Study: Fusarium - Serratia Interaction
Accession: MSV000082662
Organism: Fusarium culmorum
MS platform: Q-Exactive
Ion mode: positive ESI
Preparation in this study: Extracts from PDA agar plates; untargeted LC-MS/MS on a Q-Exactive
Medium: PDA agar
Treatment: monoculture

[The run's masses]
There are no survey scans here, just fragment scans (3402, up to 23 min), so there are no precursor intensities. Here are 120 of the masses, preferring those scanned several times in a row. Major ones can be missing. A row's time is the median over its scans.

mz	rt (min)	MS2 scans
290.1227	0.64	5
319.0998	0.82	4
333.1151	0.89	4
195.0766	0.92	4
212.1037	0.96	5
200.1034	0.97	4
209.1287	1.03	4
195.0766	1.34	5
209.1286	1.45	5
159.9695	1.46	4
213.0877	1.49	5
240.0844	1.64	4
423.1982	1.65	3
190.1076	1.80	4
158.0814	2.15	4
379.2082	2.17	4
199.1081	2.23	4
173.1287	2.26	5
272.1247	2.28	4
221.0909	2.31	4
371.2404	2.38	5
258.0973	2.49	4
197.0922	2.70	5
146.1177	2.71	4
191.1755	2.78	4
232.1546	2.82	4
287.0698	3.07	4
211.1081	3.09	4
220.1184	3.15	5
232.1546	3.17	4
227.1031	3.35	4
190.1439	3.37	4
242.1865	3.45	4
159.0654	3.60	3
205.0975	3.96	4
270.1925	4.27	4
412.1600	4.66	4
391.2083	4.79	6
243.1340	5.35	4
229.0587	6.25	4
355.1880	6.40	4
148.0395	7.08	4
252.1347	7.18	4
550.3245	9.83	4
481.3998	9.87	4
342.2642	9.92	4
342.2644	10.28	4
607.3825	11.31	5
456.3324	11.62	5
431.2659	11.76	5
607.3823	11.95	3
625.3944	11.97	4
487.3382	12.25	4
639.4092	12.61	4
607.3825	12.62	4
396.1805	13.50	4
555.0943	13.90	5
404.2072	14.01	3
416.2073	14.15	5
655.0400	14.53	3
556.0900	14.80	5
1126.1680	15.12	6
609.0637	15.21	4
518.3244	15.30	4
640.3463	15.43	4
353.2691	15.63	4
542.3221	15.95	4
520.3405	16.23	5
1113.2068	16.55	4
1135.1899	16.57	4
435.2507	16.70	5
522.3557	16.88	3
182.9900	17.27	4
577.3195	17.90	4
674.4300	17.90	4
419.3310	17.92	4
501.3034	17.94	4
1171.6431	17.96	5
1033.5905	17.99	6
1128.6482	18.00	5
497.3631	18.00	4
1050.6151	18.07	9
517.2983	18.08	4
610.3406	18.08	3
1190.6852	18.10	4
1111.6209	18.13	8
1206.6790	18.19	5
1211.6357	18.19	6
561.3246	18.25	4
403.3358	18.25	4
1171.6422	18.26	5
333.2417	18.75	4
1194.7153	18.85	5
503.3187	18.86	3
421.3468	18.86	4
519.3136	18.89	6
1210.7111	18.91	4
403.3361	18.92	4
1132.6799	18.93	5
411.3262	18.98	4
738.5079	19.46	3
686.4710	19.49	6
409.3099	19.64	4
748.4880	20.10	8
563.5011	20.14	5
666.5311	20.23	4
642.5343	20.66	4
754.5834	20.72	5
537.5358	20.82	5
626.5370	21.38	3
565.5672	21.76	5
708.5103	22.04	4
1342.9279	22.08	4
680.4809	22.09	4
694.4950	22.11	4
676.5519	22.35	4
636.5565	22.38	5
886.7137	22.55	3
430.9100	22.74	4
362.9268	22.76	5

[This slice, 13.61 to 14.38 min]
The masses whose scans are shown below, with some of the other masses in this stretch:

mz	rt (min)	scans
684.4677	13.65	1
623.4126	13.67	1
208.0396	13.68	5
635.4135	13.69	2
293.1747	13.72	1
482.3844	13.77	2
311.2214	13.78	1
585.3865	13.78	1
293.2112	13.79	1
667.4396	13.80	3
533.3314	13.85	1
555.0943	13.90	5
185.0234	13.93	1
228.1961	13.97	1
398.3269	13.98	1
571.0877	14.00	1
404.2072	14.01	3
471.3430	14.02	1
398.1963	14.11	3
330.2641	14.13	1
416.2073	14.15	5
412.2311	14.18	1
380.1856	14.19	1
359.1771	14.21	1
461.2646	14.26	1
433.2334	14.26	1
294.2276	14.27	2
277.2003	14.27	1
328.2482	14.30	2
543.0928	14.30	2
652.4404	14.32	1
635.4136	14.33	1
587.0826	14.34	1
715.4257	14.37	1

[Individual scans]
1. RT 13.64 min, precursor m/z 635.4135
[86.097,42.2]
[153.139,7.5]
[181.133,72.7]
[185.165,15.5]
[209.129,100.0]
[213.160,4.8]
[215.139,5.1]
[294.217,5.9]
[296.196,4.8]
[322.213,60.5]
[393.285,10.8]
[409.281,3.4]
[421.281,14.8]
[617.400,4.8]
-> C32H55N6O7+; most likely C32H54N6O7 as [M+H]+. No structure assigned.
Assigned peaks: 617.400 = C32H53N6O6+ (loss of H2O); 421.281 = C22H37N4O4+; 322.213 = C17H28N3O3+; 294.217 = C16H28N3O2+; 215.139 = C10H19N2O3+; 213.160 = C11H21N2O2+; 209.129 = C11H17N2O2+; 185.165 = C10H21N2O+; 181.133 = C10H17N2O+; 153.139 = C9H17N2+; 86.097 = C5H12N+

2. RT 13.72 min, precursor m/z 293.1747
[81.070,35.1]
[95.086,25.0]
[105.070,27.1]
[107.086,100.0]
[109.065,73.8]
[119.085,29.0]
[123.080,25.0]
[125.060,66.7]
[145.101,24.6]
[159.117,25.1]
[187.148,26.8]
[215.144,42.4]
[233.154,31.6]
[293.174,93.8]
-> Ion formula C17H25O4+; adduct and structure open.
Assigned peaks: 293.174 = precursor; 233.154 = C15H21O2+ (loss of C2H4O2); 215.144 = C15H19O+ (loss of C2H6O3); 187.148 = C14H19+; 159.117 = C12H15+; 145.101 = C11H13+; 125.060 = C7H9O2+; 123.080 = C8H11O+; 119.085 = C9H11+; 109.065 = C7H9O+; 107.086 = C8H11+; 105.070 = C8H9+; 95.086 = C7H11+; 81.070 = C6H9+

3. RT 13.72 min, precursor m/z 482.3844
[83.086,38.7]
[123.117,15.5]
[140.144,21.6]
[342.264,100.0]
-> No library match. Formula candidates: C28H52NO5+, score 0.73. Under C28H52NO5+: assigned ions: 342.264 C19H36NO4+, 140.144 C9H18N+, 123.117 C9H15+, 83.086 C6H11+.

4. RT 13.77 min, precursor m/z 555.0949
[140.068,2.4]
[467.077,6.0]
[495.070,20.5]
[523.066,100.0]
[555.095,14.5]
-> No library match. Formula candidates: C30H19O11+, score 0.11.

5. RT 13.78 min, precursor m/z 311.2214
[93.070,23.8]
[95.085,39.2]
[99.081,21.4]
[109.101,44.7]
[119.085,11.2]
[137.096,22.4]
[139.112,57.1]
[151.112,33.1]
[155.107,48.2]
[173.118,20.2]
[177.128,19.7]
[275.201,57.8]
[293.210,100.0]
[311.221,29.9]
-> Ion formula C18H31O4+; adduct and structure open.
Assigned peaks: 311.221 = precursor; 293.210 = C18H29O3+ (loss of H2O); 275.201 = C18H27O2+ (loss of 2 H2O); 177.128 = C12H17O+; 173.118 = C9H17O3+; 155.107 = C9H15O2+; 151.112 = C10H15O+; 139.112 = C9H15O+; 137.096 = C9H13O+; 119.085 = C9H11+; 109.101 = C8H13+; 99.081 = C6H11O+; 95.085 = C7H11+; 93.070 = C7H9+

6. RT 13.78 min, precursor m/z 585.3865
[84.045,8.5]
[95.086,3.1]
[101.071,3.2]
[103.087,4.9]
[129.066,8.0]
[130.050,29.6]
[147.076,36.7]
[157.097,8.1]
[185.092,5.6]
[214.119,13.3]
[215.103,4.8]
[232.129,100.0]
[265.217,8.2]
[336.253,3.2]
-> C29H53N4O8+; most likely C29H52N4O8 as [M+H]+. No structure assigned.
Assigned peaks: 265.217 = C17H29O2+; 232.129 = C9H18N3O4+; 215.103 = C9H15N2O4+; 214.119 = C9H16N3O3+; 185.092 = C8H13N2O3+; 157.097 = C7H13N2O2+; 147.076 = C5H11N2O3+; 130.050 = C5H8NO3+; 129.066 = C5H9N2O2+; 103.087 = C4H11N2O+; 84.045 = C4H6NO+

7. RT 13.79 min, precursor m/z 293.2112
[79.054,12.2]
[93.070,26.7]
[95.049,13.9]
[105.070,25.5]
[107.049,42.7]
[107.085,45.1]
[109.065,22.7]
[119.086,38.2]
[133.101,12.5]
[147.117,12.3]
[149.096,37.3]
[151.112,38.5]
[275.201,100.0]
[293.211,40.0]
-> Ion formula C18H29O3+; adduct and structure open.
Assigned peaks: 293.211 = precursor; 275.201 = C18H27O2+ (loss of H2O); 151.112 = C10H15O+; 149.096 = C10H13O+; 147.117 = C11H15+; 133.101 = C10H13+; 119.086 = C9H11+; 109.065 = C7H9O+; 107.085 = C8H11+; 107.049 = C7H7O+; 105.070 = C8H9+; 95.049 = C6H7O+; 93.070 = C7H9+; 79.054 = C6H7+

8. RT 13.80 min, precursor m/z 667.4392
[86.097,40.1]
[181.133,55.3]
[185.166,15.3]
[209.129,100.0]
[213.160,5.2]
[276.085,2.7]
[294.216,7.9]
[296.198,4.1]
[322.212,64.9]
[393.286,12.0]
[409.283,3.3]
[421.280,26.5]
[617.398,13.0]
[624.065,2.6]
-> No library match. No confident formula. By mass alone: 86.097 C5H12N+.

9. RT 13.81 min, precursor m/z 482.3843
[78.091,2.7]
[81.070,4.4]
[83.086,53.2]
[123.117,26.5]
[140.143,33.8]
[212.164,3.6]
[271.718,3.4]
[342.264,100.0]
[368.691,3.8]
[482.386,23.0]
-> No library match. Formula candidates: C28H52NO5+, score 0.89. Under C28H52NO5+: assigned product ions: 342.264 C19H36NO4+, 140.143 C9H18N+, 123.117 C9H15+, 83.086 C6H11+, 81.070 C6H9+.

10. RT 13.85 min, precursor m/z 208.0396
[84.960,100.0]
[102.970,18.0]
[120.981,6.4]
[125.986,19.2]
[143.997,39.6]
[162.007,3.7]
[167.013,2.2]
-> Likely calcium adduct ion: CaC7H10N3O2+.

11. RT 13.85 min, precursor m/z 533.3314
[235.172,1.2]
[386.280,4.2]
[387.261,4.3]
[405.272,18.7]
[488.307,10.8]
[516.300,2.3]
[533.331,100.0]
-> C26H46N4NaO6+; most likely C26H46N4O6 as [M+Na]+. No structure assigned.

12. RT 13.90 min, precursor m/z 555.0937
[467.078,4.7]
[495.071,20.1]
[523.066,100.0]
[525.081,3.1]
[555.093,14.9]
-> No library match. Formula candidates: C30H19O11+, score 0.46. Neutral losses: CH4O to 523.066, C2H4O2 to 495.071.

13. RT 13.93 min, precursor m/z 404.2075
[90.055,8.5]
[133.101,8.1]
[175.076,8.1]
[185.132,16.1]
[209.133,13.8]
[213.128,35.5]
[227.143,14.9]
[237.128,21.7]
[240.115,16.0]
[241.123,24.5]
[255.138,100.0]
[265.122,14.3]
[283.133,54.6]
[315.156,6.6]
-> Ion formula C22H30NO6+; adduct and structure open.
Assigned peaks: 283.133 = C18H19O3+; 255.138 = C17H19O2+; 241.123 = C16H17O2+; 240.115 = C16H16O2+•; 237.128 = C17H17O+; 227.143 = C16H19O+; 213.128 = C15H17O+; 209.133 = C16H17+; 185.132 = C14H17+; 175.076 = C11H11O2+; 133.101 = C10H13+; 90.055 = C3H8NO2+

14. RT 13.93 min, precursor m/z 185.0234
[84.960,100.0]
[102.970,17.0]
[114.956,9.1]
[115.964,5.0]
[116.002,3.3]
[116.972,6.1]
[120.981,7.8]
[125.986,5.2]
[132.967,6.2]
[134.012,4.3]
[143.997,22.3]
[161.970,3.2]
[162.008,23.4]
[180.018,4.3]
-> Likely calcium adduct ion: CaC5H9N2O3+.

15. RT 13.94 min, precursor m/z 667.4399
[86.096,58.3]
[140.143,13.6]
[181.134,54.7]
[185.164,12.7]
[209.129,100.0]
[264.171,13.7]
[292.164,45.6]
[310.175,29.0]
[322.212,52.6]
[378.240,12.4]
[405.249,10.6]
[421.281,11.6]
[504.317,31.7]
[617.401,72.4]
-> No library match. No confident formula. By mass alone: 140.143 C9H18N+, 86.096 C5H12N+.

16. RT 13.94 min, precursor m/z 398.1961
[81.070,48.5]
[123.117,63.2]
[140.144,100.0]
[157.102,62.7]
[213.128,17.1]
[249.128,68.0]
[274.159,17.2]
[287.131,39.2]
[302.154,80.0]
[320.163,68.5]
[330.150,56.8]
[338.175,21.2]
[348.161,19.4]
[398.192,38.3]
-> Ion formula probably C23H28NO5+.
Assigned peaks: 398.192 = precursor; 348.161 = C22H22NO3+; 338.175 = C21H24NO3+ (loss of C2H4O2); 330.150 = C22H20NO2+; 320.163 = C18H24O5+•; 302.154 = C21H20NO+; 287.131 = C20H17NO+•; 274.159 = C20H20N+; 249.128 = C18H17O+; 213.128 = C15H17O+; 157.102 = C12H13+; 140.144 = C9H18N+; 123.117 = C9H15+; 81.070 = C6H9+

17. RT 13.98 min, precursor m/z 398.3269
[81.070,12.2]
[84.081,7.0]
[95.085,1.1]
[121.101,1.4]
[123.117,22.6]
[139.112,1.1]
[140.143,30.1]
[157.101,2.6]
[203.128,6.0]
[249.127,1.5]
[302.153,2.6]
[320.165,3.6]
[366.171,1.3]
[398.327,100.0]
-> Ion formula C23H44NO4+; adduct and structure open.
Assigned peaks: 398.327 = precursor; 203.128 = C10H19O4+; 157.101 = C12H13+; 140.143 = C9H18N+; 123.117 = C9H15+; 121.101 = C9H13+; 84.081 = C5H10N+; 81.070 = C6H9+

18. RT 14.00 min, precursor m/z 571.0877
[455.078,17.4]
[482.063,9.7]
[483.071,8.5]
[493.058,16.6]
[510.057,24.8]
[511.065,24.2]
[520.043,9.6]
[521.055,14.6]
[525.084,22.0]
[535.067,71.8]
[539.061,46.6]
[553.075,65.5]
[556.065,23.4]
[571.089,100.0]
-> C30H19O12+; most likely C30H18O12 as [M+H]+. No structure assigned.
Assigned peaks: 571.089 = precursor; 556.065 = C29H16O12+•; 553.075 = C30H17O11+ (loss of H2O); 539.061 = C29H15O11+ (loss of CH4O); 525.084 = C29H17O10+ (loss of CH2O2); 511.065 = C28H15O10+ (loss of C2H4O2); 483.071 = C27H15O9+ (loss of C3H4O3); 482.063 = C27H14O9+•; 455.078 = C26H15O8+

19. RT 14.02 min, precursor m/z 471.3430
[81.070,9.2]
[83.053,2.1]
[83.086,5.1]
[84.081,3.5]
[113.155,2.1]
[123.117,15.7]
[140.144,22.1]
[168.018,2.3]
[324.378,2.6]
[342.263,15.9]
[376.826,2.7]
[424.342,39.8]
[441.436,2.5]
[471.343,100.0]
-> Ion formula probably C25H47N2O6+.
Assigned peaks: 471.343 = precursor; 342.263 = C19H36NO4+; 140.144 = C9H18N+; 123.117 = C9H15+; 84.081 = C5H10N+; 83.086 = C6H11+; 81.070 = C6H9+

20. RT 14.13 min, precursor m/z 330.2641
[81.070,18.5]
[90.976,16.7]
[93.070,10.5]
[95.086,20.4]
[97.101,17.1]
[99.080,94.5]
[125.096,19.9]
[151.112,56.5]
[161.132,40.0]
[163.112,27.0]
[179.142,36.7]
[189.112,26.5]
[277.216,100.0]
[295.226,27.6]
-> C18H36NO4+; most likely C18H32O4 as [M+NH4]+. No structure assigned.
Assigned peaks: 295.226 = C18H31O3+ (loss of H2O + NH3); 277.216 = C18H29O2+ (loss of 2 H2O + NH3); 189.112 = C9H17O4+; 179.142 = C12H19O+; 163.112 = C11H15O+; 161.132 = C12H17+; 151.112 = C10H15O+; 125.096 = C8H13O+; 99.080 = C6H11O+; 97.101 = C7H13+; 95.086 = C7H11+; 93.070 = C7H9+; 81.070 = C6H9+

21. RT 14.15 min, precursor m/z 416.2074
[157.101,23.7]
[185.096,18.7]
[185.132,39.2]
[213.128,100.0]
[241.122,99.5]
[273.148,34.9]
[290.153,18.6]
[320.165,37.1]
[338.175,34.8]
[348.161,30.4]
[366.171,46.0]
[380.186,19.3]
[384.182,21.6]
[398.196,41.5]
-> Ion formula C23H30NO6+; adduct and structure open.
Assigned peaks: 398.196 = C23H28NO5+ (loss of H2O); 384.182 = C22H26NO5+ (loss of CH4O); 380.186 = C23H26NO4+ (loss of 2 H2O); 366.171 = C22H24NO4+; 348.161 = C22H22NO3+; 338.175 = C21H24NO3+ (loss of C2H6O3); 320.165 = C21H22NO2+; 290.153 = C20H20NO+; 273.148 = C17H21O3+; 241.122 = C16H17O2+; 213.128 = C15H17O+; 185.132 = C14H17+; 185.096 = C13H13O+; 157.101 = C12H13+

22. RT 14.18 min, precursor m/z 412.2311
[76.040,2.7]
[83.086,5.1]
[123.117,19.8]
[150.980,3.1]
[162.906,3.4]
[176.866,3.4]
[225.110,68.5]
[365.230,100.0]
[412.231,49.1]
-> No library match. Formula candidates: C19H35NNaO7+, score 0.24. By mass alone: 123.117 C9H15+, 83.086 C6H11+.

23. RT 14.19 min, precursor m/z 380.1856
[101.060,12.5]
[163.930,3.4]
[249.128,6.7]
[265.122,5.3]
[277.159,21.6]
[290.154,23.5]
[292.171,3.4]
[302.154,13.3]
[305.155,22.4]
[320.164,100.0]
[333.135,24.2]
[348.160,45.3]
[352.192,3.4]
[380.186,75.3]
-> Ion formula probably C23H26NO4+.
Assigned peaks: 380.186 = precursor; 348.160 = C22H22NO3+ (loss of CH4O); 333.135 = C21H19NO3+•; 320.164 = C21H22NO2+ (loss of C2H4O2); 305.155 = C21H21O2+ (loss of C2H5NO2); 302.154 = C21H20NO+ (loss of C2H6O3); 290.154 = C20H20NO+ (loss of C3H6O3); 277.159 = C20H21O+; 265.122 = C18H17O2+; 249.128 = C18H17O+; 101.060 = C5H9O2+

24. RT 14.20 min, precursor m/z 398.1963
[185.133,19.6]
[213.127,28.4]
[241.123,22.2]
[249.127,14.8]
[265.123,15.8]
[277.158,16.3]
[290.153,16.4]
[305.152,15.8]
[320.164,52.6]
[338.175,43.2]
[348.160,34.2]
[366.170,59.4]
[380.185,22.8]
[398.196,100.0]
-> Ion formula C23H28NO5+; adduct and structure open.
Assigned peaks: 398.196 = precursor; 380.185 = C23H26NO4+ (loss of H2O); 366.170 = C22H24NO4+ (loss of CH4O); 348.160 = C22H22NO3+; 338.175 = C21H24NO3+ (loss of C2H4O2); 320.164 = C21H22NO2+ (loss of C2H6O3); 305.152 = C21H21O2+ (loss of C2H7NO3); 290.153 = C20H20NO+; 277.158 = C20H21O+; 265.123 = C18H17O2+; 249.127 = C18H17O+; 241.123 = C16H17O2+; 213.127 = C15H17O+; 185.133 = C14H17+

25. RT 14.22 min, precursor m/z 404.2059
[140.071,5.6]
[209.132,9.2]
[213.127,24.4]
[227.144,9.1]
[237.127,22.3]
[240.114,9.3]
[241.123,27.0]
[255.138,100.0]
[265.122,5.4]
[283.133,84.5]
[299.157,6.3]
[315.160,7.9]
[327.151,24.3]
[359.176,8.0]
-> Ion formula C22H30NO6+; adduct and structure open.
Assigned peaks: 315.160 = C19H23O4+ (loss of C3H7NO2); 283.133 = C18H19O3+; 255.138 = C17H19O2+; 241.123 = C16H17O2+; 237.127 = C17H17O+; 227.144 = C16H19O+; 213.127 = C15H17O+; 209.132 = C16H17+; 140.071 = C7H10NO2+

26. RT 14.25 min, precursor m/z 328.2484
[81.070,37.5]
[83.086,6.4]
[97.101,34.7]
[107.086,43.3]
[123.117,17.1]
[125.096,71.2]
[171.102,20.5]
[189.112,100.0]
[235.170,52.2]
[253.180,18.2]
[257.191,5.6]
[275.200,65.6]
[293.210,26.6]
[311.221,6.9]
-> Ion formula C18H34NO4+; adduct and structure open.
Assigned peaks: 311.221 = C18H31O4+ (loss of NH3); 293.210 = C18H29O3+ (loss of H2O + NH3); 275.200 = C18H27O2+ (loss of 2 H2O + NH3); 257.191 = C18H25O+; 253.180 = C15H25O3+ (loss of C3H9NO); 235.170 = C15H23O2+; 189.112 = C9H17O4+; 171.102 = C9H15O3+; 125.096 = C8H13O+; 123.117 = C9H15+; 107.086 = C8H11+; 97.101 = C7H13+; 83.086 = C6H11+; 81.070 = C6H9+

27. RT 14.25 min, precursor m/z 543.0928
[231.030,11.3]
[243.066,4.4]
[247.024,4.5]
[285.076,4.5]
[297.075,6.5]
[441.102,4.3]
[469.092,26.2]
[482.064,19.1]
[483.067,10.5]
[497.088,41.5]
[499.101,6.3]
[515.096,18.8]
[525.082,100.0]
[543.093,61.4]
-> Ion formula C29H19O11+; adduct and structure open.
Assigned peaks: 543.093 = precursor; 525.082 = C29H17O10+ (loss of H2O); 515.096 = C28H19O10+ (loss of CO); 499.101 = C28H19O9+ (loss of CO2); 497.088 = C28H17O9+ (loss of CH2O2); 482.064 = C27H14O9+•; 469.092 = C27H17O8+ (loss of C2H2O3); 297.075 = C17H13O5+; 247.024 = C12H7O6+; 243.066 = C14H11O4+; 231.030 = C12H7O5+

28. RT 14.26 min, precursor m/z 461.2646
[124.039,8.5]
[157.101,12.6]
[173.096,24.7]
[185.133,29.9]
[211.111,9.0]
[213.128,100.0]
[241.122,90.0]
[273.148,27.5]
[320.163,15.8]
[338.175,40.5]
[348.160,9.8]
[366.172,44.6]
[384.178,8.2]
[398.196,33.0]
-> Ion formula probably C25H37N2O6+.
Assigned peaks: 398.196 = C23H28NO5+; 366.172 = C22H24NO4+; 348.160 = C22H22NO3+; 320.163 = C18H24O5+•; 273.148 = C17H21O3+; 241.122 = C16H17O2+; 213.128 = C15H17O+; 211.111 = C15H15O+; 185.133 = C14H17+; 173.096 = C12H13O+; 157.101 = C12H13+; 124.039 = C6H6NO2+

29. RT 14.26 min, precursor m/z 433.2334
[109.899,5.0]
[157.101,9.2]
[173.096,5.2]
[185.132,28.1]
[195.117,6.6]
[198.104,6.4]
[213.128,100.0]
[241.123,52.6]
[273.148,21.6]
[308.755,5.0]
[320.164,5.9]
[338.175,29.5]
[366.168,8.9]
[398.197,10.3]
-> Ion formula probably C23H33N2O6+.
Assigned peaks: 398.197 = C23H28NO5+ (loss of H2O + NH3); 366.168 = C22H24NO4+; 338.175 = C21H24NO3+; 320.164 = C21H22NO2+; 273.148 = C17H21O3+; 241.123 = C16H17O2+; 213.128 = C15H17O+; 195.117 = C15H15+; 185.132 = C14H17+; 173.096 = C12H13O+; 157.101 = C12H13+

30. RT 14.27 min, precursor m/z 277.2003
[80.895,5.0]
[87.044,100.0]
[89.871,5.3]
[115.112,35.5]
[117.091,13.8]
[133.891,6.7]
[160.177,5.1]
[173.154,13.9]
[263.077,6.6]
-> C14H29O5+; most likely C14H28O5 as [M+H]+. No structure assigned.
Assigned peaks: 173.154 = C10H21O2+; 117.091 = C6H13O2+; 115.112 = C7H15O+; 87.044 = C4H7O2+

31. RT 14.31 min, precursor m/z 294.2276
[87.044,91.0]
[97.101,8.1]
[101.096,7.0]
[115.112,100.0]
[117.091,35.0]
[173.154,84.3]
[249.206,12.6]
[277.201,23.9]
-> Comes out with scan 30, and together they fit one molecule, C14H28O5, as [M+H]+ there and [M+NH4]+ here. That would make the ion C14H32NO5+.
Chance of each structure for C14H28O5 [M+NH4]+: 2-[2-(2-butoxypropoxy)propoxy]propyl formate, CCCCOC(C)COC(C)COC(C)COC=O (9%); CCCCOCC(C)OCC(C)OCC(C)OC=O (in silico) (7%); CCCCOCCCOCCCOCCCOC=O (in silico) (3%); 2-[2-(2-butan-2-yloxypropoxy)propoxy]propyl formate, CCC(C)OC(C)COC(C)COC(C)COC=O (3%); none of these (78%)
Assigned peaks: 277.201 = C14H29O5+ (loss of NH3); 249.206 = C13H29O4+ (loss of CH3NO); 173.154 = C10H21O2+; 117.091 = C6H13O2+; 115.112 = C7H15O+; 101.096 = C6H13O+; 97.101 = C7H13+; 87.044 = C4H7O2+

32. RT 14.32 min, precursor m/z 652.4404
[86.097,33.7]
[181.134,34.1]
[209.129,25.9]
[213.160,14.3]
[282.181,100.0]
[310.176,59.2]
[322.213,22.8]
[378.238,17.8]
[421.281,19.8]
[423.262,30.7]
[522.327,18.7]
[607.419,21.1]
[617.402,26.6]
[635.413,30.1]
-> C32H58N7O7+; most likely C32H54N6O7 as [M+NH4]+. No structure assigned.
Assigned peaks: 635.413 = C32H55N6O7+ (loss of NH3); 617.402 = C32H53N6O6+ (loss of H2O + NH3); 607.419 = C31H55N6O6+ (loss of CH3NO); 522.327 = C26H44N5O6+; 421.281 = C22H37N4O4+; 378.238 = C20H32N3O4+; 322.213 = C17H28N3O3+; 282.181 = C14H24N3O3+; 213.160 = C11H21N2O2+; 209.129 = C11H17N2O2+; 181.134 = C10H17N2O+; 86.097 = C5H12N+

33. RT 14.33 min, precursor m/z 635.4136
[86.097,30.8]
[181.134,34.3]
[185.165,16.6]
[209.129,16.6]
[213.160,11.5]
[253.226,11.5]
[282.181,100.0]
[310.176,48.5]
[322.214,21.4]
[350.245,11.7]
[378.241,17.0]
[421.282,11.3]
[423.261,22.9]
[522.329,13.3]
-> Appears at about the same time as scan 32, and the two masses fit one molecule, C32H54N6O7, as [M+NH4]+ there and [M+H]+ here. The ion is then C32H55N6O7+.
Assigned peaks: 522.329 = C26H44N5O6+; 423.261 = C21H35N4O5+; 421.282 = C22H37N4O4+; 350.245 = C19H32N3O3+; 322.214 = C17H28N3O3+; 310.176 = C15H24N3O4+; 282.181 = C14H24N3O3+; 213.160 = C11H21N2O2+; 209.129 = C11H17N2O2+; 185.165 = C10H21N2O+; 181.134 = C10H17N2O+; 86.097 = C5H12N+

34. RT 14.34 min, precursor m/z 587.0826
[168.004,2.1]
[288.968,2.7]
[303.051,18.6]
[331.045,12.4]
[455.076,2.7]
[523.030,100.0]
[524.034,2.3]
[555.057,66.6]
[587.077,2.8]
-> C30H19O13+; most likely C30H18O13 as [M+H]+. No structure assigned.
Assigned peaks: 587.077 = precursor; 555.057 = C29H15O12+ (loss of CH4O); 331.045 = C16H11O8+; 303.051 = C15H11O7+

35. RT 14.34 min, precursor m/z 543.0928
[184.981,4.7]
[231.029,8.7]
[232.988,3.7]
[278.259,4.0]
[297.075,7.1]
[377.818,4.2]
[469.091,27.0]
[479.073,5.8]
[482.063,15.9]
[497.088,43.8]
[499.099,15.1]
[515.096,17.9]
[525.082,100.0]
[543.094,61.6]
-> Ion formula C29H19O11+; adduct and structure open.
Assigned peaks: 543.094 = precursor; 525.082 = C29H17O10+ (loss of H2O); 515.096 = C28H19O10+ (loss of CO); 497.088 = C28H17O9+ (loss of CH2O2); 482.063 = C27H14O9+•; 469.091 = C27H17O8+ (loss of C2H2O3); 297.075 = C17H13O5+; 231.029 = C12H7O5+

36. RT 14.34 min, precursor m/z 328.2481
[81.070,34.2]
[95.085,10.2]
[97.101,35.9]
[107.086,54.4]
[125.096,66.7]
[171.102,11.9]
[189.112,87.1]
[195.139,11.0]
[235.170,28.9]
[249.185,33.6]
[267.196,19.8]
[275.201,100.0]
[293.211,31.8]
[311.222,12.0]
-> Ion formula C18H34NO4+; adduct and structure open.
Assigned peaks: 311.222 = C18H31O4+ (loss of NH3); 293.211 = C18H29O3+ (loss of H2O + NH3); 275.201 = C18H27O2+ (loss of 2 H2O + NH3); 267.196 = C16H27O3+ (loss of C2H7NO); 249.185 = C16H25O2+; 235.170 = C15H23O2+; 195.139 = C12H19O2+; 189.112 = C9H17O4+; 171.102 = C9H15O3+; 125.096 = C8H13O+; 107.086 = C8H11+; 97.101 = C7H13+; 95.085 = C7H11+; 81.070 = C6H9+

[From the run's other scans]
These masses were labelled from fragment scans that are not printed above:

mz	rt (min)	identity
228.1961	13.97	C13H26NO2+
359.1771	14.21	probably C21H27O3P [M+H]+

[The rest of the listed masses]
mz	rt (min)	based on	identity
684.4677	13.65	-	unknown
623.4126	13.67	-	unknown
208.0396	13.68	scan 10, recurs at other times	probably a calcium adduct ion (perhaps background, or a peak's tail)
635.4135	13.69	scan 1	probably C32H54N6O7 [M+H]+
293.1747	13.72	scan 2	C17H25O4+
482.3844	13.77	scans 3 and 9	unknown
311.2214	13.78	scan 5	C18H31O4+
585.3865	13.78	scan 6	probably C29H52N4O8 [M+H]+
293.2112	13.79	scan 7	C18H29O3+
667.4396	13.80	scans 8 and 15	unknown
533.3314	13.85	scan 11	probably C26H46N4O6 [M+Na]+
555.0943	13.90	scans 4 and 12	unknown
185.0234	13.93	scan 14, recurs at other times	probably a calcium adduct ion (perhaps background, or a peak's tail)
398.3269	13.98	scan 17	C23H44NO4+
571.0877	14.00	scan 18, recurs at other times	probably C30H18O12 [M+H]+ (perhaps background, or a peak's tail)
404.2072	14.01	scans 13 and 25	C22H30NO6+
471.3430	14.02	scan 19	tentatively C25H47N2O6+
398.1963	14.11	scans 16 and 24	tentatively C23H28NO5+
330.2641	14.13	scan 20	probably C18H32O4 [M+NH4]+
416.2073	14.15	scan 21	C23H30NO6+
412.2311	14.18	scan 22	unknown
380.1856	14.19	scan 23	tentatively C23H26NO4+
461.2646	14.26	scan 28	tentatively C25H37N2O6+
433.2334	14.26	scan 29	tentatively C23H33N2O6+
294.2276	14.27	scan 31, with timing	probably [M+NH4]+ of the molecule that gives 277.2003 (C14H28O5)
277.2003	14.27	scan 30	probably C14H28O5 [M+H]+
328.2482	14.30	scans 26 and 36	C18H34NO4+
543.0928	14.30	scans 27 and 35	C29H19O11+
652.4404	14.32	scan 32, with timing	probably [M+NH4]+ of the molecule that gives 635.4136 (C32H54N6O7)
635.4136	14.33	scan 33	probably C32H54N6O7 [M+H]+
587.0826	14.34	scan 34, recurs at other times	probably C30H18O13 [M+H]+ (perhaps background, or a peak's tail)
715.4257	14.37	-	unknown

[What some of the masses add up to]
- At 14.27 min, 2 masses probably come from one molecule, C14H28O5: 277.2003 [M+H]+ and 294.2276 [M+NH4]+.
- At 14.33 min, 2 masses probably come from one molecule, C32H54N6O7: 635.4136 [M+H]+ and 652.4404 [M+NH4]+.